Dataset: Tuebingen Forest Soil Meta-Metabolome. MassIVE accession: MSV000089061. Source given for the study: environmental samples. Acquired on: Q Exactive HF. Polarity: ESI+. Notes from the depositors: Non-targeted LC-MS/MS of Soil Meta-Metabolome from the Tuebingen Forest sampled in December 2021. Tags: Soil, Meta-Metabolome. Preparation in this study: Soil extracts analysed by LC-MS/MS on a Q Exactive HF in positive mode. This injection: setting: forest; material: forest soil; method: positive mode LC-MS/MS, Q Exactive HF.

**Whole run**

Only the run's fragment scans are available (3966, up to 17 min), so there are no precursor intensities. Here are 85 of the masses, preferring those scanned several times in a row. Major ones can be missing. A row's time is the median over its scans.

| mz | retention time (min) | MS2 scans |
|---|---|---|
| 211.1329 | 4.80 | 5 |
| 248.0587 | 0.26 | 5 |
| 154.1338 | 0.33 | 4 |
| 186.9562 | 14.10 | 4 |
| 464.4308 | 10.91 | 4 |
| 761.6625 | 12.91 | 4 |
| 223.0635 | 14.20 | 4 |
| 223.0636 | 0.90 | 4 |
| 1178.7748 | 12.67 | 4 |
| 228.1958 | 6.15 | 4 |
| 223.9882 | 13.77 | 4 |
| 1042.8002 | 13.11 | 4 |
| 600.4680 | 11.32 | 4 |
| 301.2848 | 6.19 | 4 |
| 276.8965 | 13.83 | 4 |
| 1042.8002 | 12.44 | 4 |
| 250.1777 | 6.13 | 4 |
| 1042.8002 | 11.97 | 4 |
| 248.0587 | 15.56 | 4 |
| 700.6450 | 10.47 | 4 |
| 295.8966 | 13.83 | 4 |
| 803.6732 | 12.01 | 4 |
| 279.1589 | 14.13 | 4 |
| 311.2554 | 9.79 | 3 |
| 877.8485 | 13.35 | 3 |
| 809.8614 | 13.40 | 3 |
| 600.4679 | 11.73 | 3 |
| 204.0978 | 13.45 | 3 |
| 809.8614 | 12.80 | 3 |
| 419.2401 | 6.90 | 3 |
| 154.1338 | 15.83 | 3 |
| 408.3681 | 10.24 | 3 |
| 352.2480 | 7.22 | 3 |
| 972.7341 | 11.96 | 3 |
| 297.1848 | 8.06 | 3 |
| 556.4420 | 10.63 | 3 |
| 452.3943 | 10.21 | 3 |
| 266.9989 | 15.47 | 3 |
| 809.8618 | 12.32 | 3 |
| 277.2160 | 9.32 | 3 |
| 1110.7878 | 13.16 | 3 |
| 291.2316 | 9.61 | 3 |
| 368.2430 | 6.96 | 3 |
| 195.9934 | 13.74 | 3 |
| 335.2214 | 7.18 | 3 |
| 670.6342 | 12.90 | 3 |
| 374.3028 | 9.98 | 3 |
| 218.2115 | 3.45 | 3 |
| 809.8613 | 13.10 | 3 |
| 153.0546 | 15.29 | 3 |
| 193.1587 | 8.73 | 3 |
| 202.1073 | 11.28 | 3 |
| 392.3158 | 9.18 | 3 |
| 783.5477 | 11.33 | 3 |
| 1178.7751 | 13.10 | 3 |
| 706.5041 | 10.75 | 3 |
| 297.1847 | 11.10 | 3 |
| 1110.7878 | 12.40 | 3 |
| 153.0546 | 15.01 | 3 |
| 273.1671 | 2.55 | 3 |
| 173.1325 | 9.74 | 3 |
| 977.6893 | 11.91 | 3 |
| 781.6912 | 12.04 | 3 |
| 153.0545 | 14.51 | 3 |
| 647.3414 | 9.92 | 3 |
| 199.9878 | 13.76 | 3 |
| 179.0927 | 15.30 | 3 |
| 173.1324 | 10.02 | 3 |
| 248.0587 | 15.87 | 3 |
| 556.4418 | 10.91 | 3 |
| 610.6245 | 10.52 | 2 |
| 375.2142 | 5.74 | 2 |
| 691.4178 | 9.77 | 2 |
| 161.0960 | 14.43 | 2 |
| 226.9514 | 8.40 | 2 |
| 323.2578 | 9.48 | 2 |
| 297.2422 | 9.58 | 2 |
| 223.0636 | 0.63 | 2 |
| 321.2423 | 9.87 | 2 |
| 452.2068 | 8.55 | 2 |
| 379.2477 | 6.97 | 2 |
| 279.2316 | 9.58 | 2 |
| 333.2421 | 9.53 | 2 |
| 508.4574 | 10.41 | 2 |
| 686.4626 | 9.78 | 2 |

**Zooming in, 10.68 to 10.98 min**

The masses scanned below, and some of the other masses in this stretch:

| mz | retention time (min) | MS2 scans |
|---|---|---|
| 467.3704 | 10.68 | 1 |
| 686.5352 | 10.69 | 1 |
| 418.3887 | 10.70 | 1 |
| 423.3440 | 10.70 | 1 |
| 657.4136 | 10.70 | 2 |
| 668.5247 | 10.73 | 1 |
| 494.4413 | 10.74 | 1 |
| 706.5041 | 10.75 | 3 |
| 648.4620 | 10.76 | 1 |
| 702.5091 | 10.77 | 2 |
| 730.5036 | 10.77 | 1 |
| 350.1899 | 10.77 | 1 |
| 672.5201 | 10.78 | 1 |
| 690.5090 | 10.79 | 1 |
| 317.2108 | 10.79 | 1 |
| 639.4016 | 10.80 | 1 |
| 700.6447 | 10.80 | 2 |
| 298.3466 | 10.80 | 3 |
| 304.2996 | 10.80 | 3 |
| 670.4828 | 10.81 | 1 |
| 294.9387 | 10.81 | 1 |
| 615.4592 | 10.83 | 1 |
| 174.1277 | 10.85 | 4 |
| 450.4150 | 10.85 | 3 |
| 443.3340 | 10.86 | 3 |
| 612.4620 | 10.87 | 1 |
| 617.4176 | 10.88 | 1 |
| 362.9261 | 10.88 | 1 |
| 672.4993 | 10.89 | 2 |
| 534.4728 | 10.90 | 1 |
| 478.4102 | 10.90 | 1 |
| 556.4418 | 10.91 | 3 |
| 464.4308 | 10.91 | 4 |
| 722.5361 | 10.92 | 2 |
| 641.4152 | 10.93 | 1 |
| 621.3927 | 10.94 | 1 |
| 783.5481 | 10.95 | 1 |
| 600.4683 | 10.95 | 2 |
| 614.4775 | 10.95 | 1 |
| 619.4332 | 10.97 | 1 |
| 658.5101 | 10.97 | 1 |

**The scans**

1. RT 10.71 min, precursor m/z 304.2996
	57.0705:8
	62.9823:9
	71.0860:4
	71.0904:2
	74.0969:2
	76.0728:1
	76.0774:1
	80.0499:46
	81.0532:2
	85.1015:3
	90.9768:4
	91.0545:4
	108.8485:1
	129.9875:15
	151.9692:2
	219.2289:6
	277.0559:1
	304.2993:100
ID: Peaks explained: 91.0545 C7H7+, 80.0499 C5H6N+, 57.0705 C4H9+. [M]+ of C21H38N: Cetylpyridinium, CCCCCCCCCCCCCCCC[n+]1ccccc1, or an isomer much like it. Estimated probability 0.91. Likely class: Pyridines and derivatives.

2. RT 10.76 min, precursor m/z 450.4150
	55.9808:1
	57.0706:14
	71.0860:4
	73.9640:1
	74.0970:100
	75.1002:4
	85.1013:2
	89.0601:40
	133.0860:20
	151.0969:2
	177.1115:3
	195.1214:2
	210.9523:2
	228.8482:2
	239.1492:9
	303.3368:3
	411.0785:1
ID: Peaks explained: 71.0860 C5H11+, 57.0706 C4H9+. Ion formula probably C25H56NO5+. Estimated probability 0.66.

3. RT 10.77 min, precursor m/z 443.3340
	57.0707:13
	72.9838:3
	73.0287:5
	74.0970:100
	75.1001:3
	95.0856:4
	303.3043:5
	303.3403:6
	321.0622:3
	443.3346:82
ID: The ion is C23H48NaO6+. This ion alone may not settle the call. Some main peaks are unassigned, so the spectrum may be mixed.

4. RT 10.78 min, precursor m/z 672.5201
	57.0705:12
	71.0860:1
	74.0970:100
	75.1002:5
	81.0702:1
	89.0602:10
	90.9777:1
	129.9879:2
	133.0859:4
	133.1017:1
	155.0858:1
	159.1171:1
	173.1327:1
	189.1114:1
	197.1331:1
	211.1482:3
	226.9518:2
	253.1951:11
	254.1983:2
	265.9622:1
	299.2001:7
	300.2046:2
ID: Fragments with one fitting formula: 89.0602 C4H9O2+, 74.0970 C4H12N+. No formula scored well. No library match.

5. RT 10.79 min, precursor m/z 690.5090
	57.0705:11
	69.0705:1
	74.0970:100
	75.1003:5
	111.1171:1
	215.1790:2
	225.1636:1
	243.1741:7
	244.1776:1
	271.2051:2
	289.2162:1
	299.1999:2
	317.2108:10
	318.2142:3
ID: Ion formula probably C44H68NO5+. Estimated probability 0.84.

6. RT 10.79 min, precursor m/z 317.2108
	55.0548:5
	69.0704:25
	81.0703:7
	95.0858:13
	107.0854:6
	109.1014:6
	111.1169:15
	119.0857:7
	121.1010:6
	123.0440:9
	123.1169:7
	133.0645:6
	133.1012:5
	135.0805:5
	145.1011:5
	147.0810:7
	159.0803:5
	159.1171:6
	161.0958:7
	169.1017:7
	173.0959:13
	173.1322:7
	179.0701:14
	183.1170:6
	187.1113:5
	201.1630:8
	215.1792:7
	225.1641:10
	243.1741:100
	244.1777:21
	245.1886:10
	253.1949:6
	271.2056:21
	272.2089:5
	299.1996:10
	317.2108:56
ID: Fragments: 271.2056 C19H27O+, 243.1741 C17H23O+, 111.1169 C8H15+, 69.0704 C5H9+. The ion is C20H29O3+. Estimated probability 1.00.

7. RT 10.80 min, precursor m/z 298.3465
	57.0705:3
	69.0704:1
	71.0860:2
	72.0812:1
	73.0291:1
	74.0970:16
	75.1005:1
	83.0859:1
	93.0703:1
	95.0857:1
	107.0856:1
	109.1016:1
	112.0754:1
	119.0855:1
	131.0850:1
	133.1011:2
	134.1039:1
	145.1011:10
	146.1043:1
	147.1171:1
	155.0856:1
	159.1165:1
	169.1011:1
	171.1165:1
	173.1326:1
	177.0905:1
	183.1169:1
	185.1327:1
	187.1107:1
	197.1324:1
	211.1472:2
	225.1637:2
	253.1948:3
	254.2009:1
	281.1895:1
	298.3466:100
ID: Assigned ions: 74.0970 C4H12N+, 57.0705 C4H9+. The ion is C20H44N+. Estimated probability 0.96. Likely class: Organonitrogen compounds.

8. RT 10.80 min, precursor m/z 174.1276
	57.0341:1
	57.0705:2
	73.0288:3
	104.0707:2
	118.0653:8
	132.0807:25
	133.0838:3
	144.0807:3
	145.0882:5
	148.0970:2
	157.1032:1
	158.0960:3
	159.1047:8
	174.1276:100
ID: Losses from the precursor: C3H6 to 132.0807, C4H8 to 118.0653. Assigned ions: 132.0807 C9H10N+, 118.0653 C8H8N+. Likely 2,2,4-Trimethyl-1,2-dihydroquinoline, CC1=CC(C)(C)Nc2ccccc21 (C12H15N, [M+H]+). Estimated probability 0.84.
Candidates for C12H15N [M+H]+, with the chance of each:
- 2,2,4-Trimethyl-1,2-dihydroquinoline, CC1=CC(C)(C)Nc2ccccc21: 84%
- none of these: 16%

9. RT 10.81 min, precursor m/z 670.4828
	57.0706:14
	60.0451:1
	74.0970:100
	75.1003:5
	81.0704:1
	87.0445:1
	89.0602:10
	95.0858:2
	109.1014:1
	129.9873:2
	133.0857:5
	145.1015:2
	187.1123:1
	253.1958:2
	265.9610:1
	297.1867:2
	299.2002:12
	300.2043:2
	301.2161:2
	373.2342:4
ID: Fragments with one fitting formula: 133.0857 C6H13O3+, 89.0602 C4H9O2+, 74.0970 C4H12N+. Formula candidates: C44H64NO4+, score 0.47. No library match.

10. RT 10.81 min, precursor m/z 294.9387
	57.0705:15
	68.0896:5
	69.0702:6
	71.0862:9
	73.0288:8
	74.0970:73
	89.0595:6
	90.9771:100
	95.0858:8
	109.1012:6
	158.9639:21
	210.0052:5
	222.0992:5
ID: Likely salt cluster ion. Estimated probability 0.80.

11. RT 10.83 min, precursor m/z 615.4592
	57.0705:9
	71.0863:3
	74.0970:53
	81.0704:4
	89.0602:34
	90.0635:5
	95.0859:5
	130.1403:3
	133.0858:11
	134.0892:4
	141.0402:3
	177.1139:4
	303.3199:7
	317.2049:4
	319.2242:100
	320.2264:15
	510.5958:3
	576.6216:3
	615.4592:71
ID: Ion formula probably C33H68KO7+. This ion alone may not settle the call.

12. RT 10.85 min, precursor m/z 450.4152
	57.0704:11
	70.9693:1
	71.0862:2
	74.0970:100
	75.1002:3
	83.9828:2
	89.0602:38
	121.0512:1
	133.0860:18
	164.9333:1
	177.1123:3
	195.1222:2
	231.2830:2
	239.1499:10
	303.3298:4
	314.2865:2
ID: Ion formula probably C25H56NO5+. Estimated probability 0.66.

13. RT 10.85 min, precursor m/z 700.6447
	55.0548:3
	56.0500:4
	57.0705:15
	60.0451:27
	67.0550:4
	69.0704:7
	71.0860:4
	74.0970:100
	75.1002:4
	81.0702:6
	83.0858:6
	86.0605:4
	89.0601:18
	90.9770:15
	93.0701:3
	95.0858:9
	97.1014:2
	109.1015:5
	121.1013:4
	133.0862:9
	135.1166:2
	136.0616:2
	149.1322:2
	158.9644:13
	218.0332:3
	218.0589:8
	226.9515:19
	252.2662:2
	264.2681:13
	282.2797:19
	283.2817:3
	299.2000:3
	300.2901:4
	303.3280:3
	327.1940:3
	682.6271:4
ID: Fragment formulas: 282.2797 C18H36NO+, 74.0970 C4H12N+, 60.0451 C2H6NO+, 57.0705 C4H9+. A weak lead: Cer 42:0;O5, C42H85NO6, [M+H]+. Estimated probability 0.58.

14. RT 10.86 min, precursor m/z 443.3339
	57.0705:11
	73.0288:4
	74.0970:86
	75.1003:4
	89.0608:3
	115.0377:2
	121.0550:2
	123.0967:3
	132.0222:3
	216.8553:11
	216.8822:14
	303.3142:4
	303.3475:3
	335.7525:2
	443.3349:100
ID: The ion is C23H48NaO6+. This ion alone may not settle the call.

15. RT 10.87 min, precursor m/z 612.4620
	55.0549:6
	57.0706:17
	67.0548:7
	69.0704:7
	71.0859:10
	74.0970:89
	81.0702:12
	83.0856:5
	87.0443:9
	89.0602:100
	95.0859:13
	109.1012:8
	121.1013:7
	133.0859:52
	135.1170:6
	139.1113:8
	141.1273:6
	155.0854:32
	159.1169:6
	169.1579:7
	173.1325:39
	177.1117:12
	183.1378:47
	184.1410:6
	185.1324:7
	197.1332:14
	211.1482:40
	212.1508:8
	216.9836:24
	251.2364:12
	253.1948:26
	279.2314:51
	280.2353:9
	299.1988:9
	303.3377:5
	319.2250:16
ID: Ion formula probably C38H62NO5+. Estimated probability 0.61.

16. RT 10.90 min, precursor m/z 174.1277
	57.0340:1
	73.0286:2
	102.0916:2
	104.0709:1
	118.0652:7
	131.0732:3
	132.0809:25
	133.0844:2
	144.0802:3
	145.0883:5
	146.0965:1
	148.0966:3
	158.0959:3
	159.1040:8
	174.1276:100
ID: Losses from the precursor: C3H6 to 132.0809, C4H8 to 118.0652. Peaks explained: 158.0959 C11H12N+, 146.0965 C10H12N+, 144.0802 C10H10N+, 132.0809 C9H10N+, 118.0652 C8H8N+. Likely 2,2,4-Trimethyl-1,2-dihydroquinoline, CC1=CC(C)(C)Nc2ccccc21 (C12H15N, [M+H]+). Estimated probability 0.85. Likely class: Quinolines and derivatives.
Candidates for C12H15N [M+H]+, with the chance of each:
- 2,2,4-Trimethyl-1,2-dihydroquinoline, CC1=CC(C)(C)Nc2ccccc21: 85%
- none of these: 15%

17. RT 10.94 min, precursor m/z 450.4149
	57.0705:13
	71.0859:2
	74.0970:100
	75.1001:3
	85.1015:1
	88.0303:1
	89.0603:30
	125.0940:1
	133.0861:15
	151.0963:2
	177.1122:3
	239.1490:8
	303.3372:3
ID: Ion formula probably C25H56NO5+. Estimated probability 0.66.

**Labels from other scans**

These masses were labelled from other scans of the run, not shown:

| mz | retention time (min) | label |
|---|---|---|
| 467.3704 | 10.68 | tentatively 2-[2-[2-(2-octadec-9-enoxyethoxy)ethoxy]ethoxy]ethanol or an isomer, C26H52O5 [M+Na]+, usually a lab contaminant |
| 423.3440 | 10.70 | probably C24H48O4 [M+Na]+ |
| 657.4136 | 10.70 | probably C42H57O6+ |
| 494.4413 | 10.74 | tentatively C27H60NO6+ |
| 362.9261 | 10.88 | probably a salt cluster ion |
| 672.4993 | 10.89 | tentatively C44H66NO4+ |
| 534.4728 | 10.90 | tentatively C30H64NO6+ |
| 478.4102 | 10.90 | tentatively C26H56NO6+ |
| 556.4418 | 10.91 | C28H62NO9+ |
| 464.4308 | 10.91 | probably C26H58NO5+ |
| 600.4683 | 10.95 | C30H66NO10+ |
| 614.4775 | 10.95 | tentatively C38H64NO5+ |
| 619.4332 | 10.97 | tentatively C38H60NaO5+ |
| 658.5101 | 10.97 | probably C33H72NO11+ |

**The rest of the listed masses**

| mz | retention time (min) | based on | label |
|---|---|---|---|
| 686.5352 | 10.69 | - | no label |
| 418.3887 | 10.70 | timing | probably [M+NH4]+ of the molecule that gives 423.3440 (C24H48O4) |
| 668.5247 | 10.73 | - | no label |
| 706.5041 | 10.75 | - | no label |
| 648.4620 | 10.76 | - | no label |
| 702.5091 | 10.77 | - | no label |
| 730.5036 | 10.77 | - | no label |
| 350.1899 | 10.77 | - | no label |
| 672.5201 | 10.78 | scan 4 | no label |
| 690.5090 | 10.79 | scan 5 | tentatively C44H68NO5+ |
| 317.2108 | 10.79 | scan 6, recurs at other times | C20H29O3+ (perhaps background, or a peak's tail) |
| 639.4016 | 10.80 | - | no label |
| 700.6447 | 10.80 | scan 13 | tentatively Cer 42:0;O5, C42H85NO6 [M+H]+ |
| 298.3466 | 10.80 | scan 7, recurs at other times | C20H44N+ (perhaps background, or a peak's tail) |
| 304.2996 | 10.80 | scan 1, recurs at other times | Cetylpyridinium or an isomer, C21H38N [M]+, usually a lab contaminant (perhaps background, or a peak's tail) |
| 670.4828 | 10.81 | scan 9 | no label |
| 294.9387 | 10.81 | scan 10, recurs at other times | probably a salt cluster ion (perhaps background, or a peak's tail) |
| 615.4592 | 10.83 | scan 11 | tentatively C33H68KO7+ |
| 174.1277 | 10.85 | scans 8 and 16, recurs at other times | likely 2,2,4-Trimethyl-1,2-dihydroquinoline, C12H15N [M+H]+, usually a lab contaminant (perhaps background, or a peak's tail) |
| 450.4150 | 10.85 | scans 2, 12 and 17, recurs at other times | tentatively C25H56NO5+ (perhaps background, or a peak's tail) |
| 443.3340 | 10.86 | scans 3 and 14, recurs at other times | probably C23H48NaO6+ (the spectrum may be mixed) (perhaps background, or a peak's tail) |
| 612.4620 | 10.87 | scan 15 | tentatively C38H62NO5+ |
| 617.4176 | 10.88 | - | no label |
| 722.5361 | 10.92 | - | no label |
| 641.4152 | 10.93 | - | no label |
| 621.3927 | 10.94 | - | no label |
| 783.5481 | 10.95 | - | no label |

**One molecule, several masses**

- At 10.70 min, 2 masses probably come from one molecule, C24H48O4: 423.3440 [M+Na]+ and 418.3887 [M+NH4]+.